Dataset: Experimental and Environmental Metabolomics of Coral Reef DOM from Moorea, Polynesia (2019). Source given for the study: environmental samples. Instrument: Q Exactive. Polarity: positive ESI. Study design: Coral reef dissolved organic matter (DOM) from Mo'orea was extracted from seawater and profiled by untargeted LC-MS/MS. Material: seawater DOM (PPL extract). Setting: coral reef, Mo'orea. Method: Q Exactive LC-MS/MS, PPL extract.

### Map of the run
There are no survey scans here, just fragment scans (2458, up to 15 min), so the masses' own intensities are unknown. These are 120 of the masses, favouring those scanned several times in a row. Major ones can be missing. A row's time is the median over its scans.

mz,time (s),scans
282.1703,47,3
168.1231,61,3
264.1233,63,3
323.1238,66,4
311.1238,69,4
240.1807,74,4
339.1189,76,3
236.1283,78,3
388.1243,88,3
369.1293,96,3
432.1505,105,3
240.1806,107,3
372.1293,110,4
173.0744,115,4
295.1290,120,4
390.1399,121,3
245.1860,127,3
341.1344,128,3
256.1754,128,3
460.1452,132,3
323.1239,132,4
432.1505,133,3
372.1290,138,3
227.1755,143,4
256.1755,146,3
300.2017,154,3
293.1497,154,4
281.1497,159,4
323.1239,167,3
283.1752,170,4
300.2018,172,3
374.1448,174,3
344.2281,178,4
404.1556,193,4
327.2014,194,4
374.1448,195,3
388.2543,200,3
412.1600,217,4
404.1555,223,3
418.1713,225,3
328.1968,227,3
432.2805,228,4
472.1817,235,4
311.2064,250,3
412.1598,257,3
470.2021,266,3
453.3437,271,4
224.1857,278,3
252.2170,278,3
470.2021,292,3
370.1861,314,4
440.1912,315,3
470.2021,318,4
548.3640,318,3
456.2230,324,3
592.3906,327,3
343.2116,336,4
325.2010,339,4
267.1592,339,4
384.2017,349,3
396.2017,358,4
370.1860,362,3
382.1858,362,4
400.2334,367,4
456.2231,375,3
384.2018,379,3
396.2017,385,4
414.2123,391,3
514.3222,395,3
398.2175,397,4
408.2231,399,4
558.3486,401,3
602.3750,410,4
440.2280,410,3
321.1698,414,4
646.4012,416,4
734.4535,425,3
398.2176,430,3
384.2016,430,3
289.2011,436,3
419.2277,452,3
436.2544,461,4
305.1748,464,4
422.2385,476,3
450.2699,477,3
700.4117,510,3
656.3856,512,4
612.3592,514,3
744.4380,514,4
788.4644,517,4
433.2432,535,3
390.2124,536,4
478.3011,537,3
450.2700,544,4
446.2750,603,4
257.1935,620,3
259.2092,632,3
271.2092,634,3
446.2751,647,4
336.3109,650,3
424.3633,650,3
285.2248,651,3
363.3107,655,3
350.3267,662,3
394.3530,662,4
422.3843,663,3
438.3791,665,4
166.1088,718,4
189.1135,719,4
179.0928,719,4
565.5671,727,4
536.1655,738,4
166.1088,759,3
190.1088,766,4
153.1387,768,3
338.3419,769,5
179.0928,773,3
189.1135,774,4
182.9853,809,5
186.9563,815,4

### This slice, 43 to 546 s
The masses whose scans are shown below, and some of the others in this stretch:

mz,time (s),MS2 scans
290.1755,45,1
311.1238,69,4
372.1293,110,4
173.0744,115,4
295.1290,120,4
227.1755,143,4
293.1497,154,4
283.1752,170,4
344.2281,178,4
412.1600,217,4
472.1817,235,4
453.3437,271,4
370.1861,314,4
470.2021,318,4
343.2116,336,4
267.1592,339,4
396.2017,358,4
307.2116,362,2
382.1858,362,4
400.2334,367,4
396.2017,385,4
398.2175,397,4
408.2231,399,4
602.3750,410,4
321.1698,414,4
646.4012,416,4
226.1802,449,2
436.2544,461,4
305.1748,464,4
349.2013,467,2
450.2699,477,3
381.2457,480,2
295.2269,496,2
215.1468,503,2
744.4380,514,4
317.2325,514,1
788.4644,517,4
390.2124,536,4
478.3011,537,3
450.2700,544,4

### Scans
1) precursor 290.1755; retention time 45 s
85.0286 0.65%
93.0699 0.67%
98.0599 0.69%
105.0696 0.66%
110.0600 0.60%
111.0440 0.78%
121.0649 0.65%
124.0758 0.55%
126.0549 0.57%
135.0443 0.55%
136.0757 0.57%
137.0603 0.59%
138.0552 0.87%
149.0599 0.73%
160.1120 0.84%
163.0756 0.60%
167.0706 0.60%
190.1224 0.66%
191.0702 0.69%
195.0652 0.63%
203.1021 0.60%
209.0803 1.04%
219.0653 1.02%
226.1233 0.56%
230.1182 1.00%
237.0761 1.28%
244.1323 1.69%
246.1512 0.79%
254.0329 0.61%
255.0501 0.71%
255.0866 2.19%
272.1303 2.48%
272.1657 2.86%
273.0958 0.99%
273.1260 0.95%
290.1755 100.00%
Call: Ion formula C17H24NO3+; adduct and structure open. Estimated probability 0.91.
Assigned peaks:
290.1755 C17H24NO3+ precursor
272.1657 C17H22NO2+ (H2O lost)
230.1182 C14H16NO2+ (C3H8O lost)
226.1233 C15H16NO+
191.0702 C11H11O3+ (C6H13N lost)
190.1224 C12H16NO+
167.0706 C9H11O3+
163.0756 C10H11O2+
160.1120 C11H14N+
149.0599 C9H9O2+
138.0552 C7H8NO2+
137.0603 C8H9O2+
136.0757 C8H10NO+
135.0443 C8H7O2+
126.0549 C6H8NO2+
124.0758 C7H10NO+
121.0649 C8H9O+
111.0440 C6H7O2+
110.0600 C6H8NO+
105.0696 C8H9+
98.0599 C5H8NO+
93.0699 C7H9+
85.0286 C4H5O2+

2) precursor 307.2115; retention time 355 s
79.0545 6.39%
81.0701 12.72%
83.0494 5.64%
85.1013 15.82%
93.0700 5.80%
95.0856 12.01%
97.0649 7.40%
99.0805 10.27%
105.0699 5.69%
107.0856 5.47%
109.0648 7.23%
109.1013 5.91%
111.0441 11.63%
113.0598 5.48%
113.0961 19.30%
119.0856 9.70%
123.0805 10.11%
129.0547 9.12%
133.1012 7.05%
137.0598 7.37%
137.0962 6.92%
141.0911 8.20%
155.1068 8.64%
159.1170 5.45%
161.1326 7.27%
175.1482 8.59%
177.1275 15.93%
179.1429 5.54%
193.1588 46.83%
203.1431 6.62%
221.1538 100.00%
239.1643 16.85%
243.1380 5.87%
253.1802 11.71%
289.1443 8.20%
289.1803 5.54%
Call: Ion formula C15H31O6+; adduct and structure open. This ion alone may not settle the call. Estimated probability 0.98.
Assigned peaks:
253.1802 C15H25O3+ (3 H2O lost)
239.1643 C14H23O3+
221.1538 C14H21O2+
203.1431 C14H19O+
193.1588 C13H21O+
179.1429 C12H19O+
177.1275 C12H17O+
175.1482 C13H19+
161.1326 C12H17+
159.1170 C12H15+
155.1068 C9H15O2+
141.0911 C8H13O2+
137.0962 C9H13O+
137.0598 C8H9O2+
133.1012 C10H13+
129.0547 C6H9O3+
123.0805 C8H11O+
119.0856 C9H11+
113.0961 C7H13O+
113.0598 C6H9O2+
111.0441 C6H7O2+
109.1013 C8H13+
109.0648 C7H9O+
107.0856 C8H11+
105.0699 C8H9+
99.0805 C6H11O+
97.0649 C6H9O+
95.0856 C7H11+
93.0700 C7H9+
85.1013 C6H13+
83.0494 C5H7O+
81.0701 C6H9+
79.0545 C6H7+

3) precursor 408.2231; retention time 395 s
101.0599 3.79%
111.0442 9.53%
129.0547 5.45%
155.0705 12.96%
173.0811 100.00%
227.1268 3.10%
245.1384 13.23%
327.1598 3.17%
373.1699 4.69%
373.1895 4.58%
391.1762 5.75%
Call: Ion C18H34NO9+, likely [M+NH4]+ of C18H30O9; structure open. Estimated probability 0.98.
Assigned peaks:
245.1384 C12H21O5+
173.0811 C8H13O4+
155.0705 C8H11O3+
129.0547 C6H9O3+
111.0442 C6H7O2+

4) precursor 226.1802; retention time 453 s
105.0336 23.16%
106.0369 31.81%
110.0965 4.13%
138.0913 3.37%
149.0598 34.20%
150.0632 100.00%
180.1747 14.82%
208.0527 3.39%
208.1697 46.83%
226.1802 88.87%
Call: Ion formula C13H24NO2+; adduct and structure open. This scan alone may not settle the call.

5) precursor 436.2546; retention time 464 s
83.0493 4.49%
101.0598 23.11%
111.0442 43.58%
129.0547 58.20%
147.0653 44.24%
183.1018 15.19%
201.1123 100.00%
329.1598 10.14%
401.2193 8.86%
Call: Tentatively (AA-BD)2 linear, O=C(O)CCCCC(=O)OCCCCOC(=O)CCCCC(=O)OCCCCO (C20H34O9, [M+NH4]+). Estimated probability 0.63.
Assigned peaks:
201.1123 C10H17O4+
183.1018 C10H15O3+
147.0653 C6H11O4+
129.0547 C6H9O3+
111.0442 C6H7O2+
101.0598 C5H9O2+
83.0493 C5H7O+
Candidates for C20H34O9 [M+NH4]+, with the chance of each:
(AA-BD)2 linear, O=C(O)CCCCC(=O)OCCCCOC(=O)CCCCC(=O)OCCCCO 63%
something else 37%

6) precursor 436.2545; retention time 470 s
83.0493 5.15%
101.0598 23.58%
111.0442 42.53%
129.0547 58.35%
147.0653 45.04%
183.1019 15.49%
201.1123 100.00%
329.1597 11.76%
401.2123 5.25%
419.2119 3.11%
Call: Tentatively (AA-BD)2 linear, O=C(O)CCCCC(=O)OCCCCOC(=O)CCCCC(=O)OCCCCO (C20H34O9, [M+NH4]+). Estimated probability 0.62. Class: Hydroxy acids and derivatives.
Assigned peaks:
201.1123 C10H17O4+
183.1019 C10H15O3+
147.0653 C6H11O4+
129.0547 C6H9O3+
111.0442 C6H7O2+
101.0598 C5H9O2+
83.0493 C5H7O+
Candidates for C20H34O9 [M+NH4]+, with the chance of each:
(AA-BD)2 linear, O=C(O)CCCCC(=O)OCCCCOC(=O)CCCCC(=O)OCCCCO 62%
something else 38%

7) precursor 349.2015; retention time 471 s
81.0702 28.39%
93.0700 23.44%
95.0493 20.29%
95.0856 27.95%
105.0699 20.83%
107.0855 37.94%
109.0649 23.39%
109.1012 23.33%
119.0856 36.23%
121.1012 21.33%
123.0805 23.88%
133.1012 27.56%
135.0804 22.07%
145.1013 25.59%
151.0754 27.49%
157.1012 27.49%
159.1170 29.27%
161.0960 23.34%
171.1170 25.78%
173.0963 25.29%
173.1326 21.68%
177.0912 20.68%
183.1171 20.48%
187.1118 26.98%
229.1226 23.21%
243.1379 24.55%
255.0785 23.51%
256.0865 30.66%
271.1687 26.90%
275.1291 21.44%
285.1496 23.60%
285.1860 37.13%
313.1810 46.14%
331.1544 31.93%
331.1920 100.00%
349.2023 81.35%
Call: Ion C20H29O5+, likely [M+H]+ of C20H28O5; structure open. Estimated probability 0.88.
Assigned peaks:
349.2023 C20H29O5+ precursor
313.1810 C20H25O3+ (2 H2O lost)
285.1860 C19H25O2+ (CH2O2 + H2O lost)
285.1496 C18H21O3+
271.1687 C18H23O2+ (C2H6O3 lost)
243.1379 C16H19O2+
229.1226 C15H17O2+
187.1118 C13H15O+
183.1171 C14H15+
177.0912 C11H13O2+
173.1326 C13H17+
173.0963 C12H13O+
171.1170 C13H15+
161.0960 C11H13O+
159.1170 C12H15+
157.1012 C12H13+
151.0754 C9H11O2+
145.1013 C11H13+
135.0804 C9H11O+
133.1012 C10H13+
123.0805 C8H11O+
121.1012 C9H13+
119.0856 C9H11+
109.1012 C8H13+
109.0649 C7H9O+
107.0855 C8H11+
105.0699 C8H9+
95.0856 C7H11+
95.0493 C6H7O+
93.0700 C7H9+
81.0702 C6H9+

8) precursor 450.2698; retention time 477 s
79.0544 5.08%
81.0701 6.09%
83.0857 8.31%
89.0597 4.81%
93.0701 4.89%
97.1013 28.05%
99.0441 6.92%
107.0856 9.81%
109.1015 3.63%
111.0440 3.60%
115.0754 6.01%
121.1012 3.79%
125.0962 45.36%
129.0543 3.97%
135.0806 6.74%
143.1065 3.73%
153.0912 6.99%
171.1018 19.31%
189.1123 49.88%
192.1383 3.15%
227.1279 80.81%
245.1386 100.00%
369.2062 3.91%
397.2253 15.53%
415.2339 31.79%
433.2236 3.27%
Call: Tentative composition C21H40NO9+.
Assigned peaks:
415.2339 C21H35O8+ (H2O + NH3 lost)
245.1386 C12H21O5+
227.1279 C12H19O4+
189.1123 C9H17O4+
171.1018 C9H15O3+
153.0912 C9H13O2+
135.0806 C9H11O+
125.0962 C8H13O+
115.0754 C6H11O2+
107.0856 C8H11+
99.0441 C5H7O2+
97.1013 C7H13+
93.0701 C7H9+
89.0597 C4H9O2+
83.0857 C6H11+
81.0701 C6H9+
79.0544 C6H7+

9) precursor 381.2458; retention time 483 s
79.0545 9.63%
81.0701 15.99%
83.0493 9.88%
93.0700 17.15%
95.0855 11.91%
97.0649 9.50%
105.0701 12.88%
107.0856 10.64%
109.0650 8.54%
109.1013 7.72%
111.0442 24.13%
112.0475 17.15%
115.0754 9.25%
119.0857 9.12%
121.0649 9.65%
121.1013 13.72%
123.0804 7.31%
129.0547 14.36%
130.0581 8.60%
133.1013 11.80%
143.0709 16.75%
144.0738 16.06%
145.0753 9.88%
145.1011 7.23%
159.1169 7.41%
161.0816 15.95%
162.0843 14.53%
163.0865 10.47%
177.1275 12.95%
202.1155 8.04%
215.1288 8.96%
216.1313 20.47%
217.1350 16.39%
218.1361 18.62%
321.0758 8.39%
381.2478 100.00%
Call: Low-mass fragments fit 159.1169 C12H15+, 145.1011 C11H13+, 133.1013 C10H13+, 129.0547 C6H9O3+, 123.0804 C8H11O+, 121.1013 C9H13+, 121.0649 C8H9O+, 119.0857 C9H11+, 115.0754 C6H11O2+, 111.0442 C6H7O2+, 109.1013 C8H13+, 109.0650 C7H9O+, 107.0856 C8H11+, 105.0701 C8H9+, 97.0649 C6H9O+, 95.0855 C7H11+, 93.0700 C7H9+, 83.0493 C5H7O+, 81.0701 C6H9+, 79.0545 C6H7+.

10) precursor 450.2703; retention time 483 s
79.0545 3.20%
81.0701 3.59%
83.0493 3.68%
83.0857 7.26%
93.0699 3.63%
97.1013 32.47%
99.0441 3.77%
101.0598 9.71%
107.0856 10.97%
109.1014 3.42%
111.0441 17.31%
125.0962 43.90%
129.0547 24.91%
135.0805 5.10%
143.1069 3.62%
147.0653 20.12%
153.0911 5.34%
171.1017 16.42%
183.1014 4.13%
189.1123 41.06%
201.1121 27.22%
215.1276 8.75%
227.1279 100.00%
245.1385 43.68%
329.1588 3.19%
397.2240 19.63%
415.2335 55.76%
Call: Tentative composition C21H40NO9+.
Assigned peaks:
415.2335 C21H35O8+ (H2O + NH3 lost)
245.1385 C12H21O5+
227.1279 C12H19O4+
215.1276 C11H19O4+
201.1121 C10H17O4+
189.1123 C9H17O4+
183.1014 C10H15O3+
171.1017 C9H15O3+
153.0911 C9H13O2+
147.0653 C6H11O4+
135.0805 C9H11O+
129.0547 C6H9O3+
125.0962 C8H13O+
111.0441 C6H7O2+
107.0856 C8H11+
101.0598 C5H9O2+
97.1013 C7H13+
83.0857 C6H11+

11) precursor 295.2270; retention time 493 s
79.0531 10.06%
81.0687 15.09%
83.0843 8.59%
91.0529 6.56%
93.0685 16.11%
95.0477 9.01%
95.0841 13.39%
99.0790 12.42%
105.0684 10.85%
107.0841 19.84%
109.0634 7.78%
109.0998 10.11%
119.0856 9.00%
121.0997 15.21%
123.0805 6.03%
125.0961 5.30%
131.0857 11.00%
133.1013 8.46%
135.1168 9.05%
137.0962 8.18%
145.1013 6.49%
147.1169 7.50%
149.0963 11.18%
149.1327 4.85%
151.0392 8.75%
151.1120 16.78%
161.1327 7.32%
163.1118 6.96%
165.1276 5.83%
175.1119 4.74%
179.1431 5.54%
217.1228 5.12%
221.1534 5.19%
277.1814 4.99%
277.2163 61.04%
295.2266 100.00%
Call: Ion formula C18H31O3+; adduct and structure open. This scan alone may not settle the call.

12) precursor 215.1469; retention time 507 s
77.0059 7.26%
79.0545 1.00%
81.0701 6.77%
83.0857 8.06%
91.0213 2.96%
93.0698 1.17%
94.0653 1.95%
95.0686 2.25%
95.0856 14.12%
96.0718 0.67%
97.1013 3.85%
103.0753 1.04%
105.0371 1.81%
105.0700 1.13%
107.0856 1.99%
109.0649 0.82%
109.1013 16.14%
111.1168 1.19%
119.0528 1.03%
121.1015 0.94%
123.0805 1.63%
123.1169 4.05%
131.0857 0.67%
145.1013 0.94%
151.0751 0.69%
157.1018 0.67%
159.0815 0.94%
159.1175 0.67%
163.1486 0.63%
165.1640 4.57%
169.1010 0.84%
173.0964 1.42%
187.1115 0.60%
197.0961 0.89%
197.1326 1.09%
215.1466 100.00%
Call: Tentative composition C12H23OS+. Estimated probability 0.64.
Assigned peaks:
215.1466 C12H23OS+ precursor
165.1640 C12H21+ (H2OS lost)
123.1169 C9H15+ (C3H8OS lost)
123.0805 C8H11O+
121.1015 C9H13+
119.0528 C5H11OS+ (C7H12 lost)
111.1168 C8H15+
109.1013 C8H13+
109.0649 C7H9O+
107.0856 C8H11+
105.0700 C8H9+
105.0371 C4H9OS+
97.1013 C7H13+
95.0856 C7H11+
93.0698 C7H9+
91.0213 C3H7OS+
83.0857 C6H11+
81.0701 C6H9+
79.0545 C6H7+
77.0059 C2H5OS+

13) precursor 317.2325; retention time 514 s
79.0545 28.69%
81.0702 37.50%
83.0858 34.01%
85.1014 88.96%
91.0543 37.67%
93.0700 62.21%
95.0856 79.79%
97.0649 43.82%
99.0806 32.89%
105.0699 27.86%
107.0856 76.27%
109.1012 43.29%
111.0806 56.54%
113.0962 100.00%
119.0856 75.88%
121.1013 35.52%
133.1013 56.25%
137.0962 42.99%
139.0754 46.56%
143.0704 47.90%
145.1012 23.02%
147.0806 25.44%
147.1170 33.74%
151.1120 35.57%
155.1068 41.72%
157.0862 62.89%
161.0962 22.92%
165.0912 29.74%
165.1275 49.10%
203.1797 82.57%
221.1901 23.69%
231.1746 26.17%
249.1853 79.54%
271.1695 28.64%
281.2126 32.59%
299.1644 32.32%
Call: Ion C17H33O5+, likely [M+H]+ of C17H32O5; structure open. Estimated probability 0.96.
Assigned peaks:
249.1853 C16H25O2+
231.1746 C16H23O+
221.1901 C15H25O+
203.1797 C15H23+
165.1275 C11H17O+
165.0912 C10H13O2+
161.0962 C11H13O+
157.0862 C8H13O3+
155.1068 C9H15O2+
151.1120 C10H15O+
147.1170 C11H15+
147.0806 C10H11O+
145.1012 C11H13+
143.0704 C7H11O3+
139.0754 C8H11O2+
137.0962 C9H13O+
133.1013 C10H13+
121.1013 C9H13+
119.0856 C9H11+
113.0962 C7H13O+
111.0806 C7H11O+
109.1012 C8H13+
107.0856 C8H11+
105.0699 C8H9+
99.0806 C6H11O+
97.0649 C6H9O+
95.0856 C7H11+
93.0700 C7H9+
91.0543 C7H7+
85.1014 C6H13+
83.0858 C6H11+
81.0702 C6H9+
79.0545 C6H7+

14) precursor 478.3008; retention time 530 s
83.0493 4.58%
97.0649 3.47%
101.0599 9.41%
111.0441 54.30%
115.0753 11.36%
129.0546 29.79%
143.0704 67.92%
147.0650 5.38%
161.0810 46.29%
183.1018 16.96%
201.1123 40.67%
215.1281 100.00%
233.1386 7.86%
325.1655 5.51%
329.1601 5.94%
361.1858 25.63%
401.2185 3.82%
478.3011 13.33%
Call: Ion C23H44NO9+, likely [M+NH4]+ of C23H40O9; structure open. Estimated probability 0.89.
Assigned peaks:
478.3011 C23H44NO9+ precursor
361.1858 C17H29O8+
233.1386 C11H21O5+
215.1281 C11H19O4+
201.1123 C10H17O4+
183.1018 C10H15O3+
161.0810 C7H13O4+
147.0650 C6H11O4+
143.0704 C7H11O3+
129.0546 C6H9O3+
115.0753 C6H11O2+
111.0441 C6H7O2+
101.0599 C5H9O2+
83.0493 C5H7O+

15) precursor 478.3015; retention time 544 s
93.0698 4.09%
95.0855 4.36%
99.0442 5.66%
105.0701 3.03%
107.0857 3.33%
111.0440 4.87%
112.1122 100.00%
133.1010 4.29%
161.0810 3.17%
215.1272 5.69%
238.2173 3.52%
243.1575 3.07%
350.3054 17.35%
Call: Tentative composition C23H44NO9+. Estimated probability 0.90.
Assigned peaks:
215.1272 C11H19O4+
133.1010 C10H13+
111.0440 C6H7O2+
99.0442 C5H7O2+
95.0855 C7H11+
93.0698 C7H9+

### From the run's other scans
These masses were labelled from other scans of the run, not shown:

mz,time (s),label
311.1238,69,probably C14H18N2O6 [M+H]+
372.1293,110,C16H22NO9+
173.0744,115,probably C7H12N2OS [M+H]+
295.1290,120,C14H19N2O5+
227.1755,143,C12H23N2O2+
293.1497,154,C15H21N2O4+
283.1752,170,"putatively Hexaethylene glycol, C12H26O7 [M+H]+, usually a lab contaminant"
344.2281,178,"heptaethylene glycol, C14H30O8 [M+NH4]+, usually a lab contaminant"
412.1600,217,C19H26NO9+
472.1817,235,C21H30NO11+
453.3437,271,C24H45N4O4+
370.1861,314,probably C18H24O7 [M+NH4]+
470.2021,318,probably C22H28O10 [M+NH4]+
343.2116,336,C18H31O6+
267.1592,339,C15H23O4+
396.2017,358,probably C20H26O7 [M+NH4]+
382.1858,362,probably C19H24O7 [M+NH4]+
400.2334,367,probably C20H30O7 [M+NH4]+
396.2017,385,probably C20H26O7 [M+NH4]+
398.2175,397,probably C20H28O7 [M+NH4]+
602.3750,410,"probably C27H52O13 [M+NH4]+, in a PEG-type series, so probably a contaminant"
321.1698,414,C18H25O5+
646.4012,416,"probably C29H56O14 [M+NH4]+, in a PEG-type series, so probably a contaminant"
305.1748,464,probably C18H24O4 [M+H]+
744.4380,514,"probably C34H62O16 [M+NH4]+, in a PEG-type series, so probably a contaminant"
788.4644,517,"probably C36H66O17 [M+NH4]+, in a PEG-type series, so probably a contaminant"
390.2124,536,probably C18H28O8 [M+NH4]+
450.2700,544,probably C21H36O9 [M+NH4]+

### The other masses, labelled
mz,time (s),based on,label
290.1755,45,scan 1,C17H24NO3+
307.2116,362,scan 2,probably C15H31O6+
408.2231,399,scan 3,probably C18H30O9 [M+NH4]+
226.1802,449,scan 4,probably C13H24NO2+
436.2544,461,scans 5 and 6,"tentatively (AA-BD)2 linear, C20H34O9 [M+NH4]+, usually a lab contaminant"
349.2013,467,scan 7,probably C20H28O5 [M+H]+
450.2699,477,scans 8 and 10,tentatively C21H40NO9+
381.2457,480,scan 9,unknown
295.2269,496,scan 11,probably C18H31O3+
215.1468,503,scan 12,tentatively C12H23OS+
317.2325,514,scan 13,probably C17H32O5 [M+H]+
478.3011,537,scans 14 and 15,probably C23H40O9 [M+NH4]+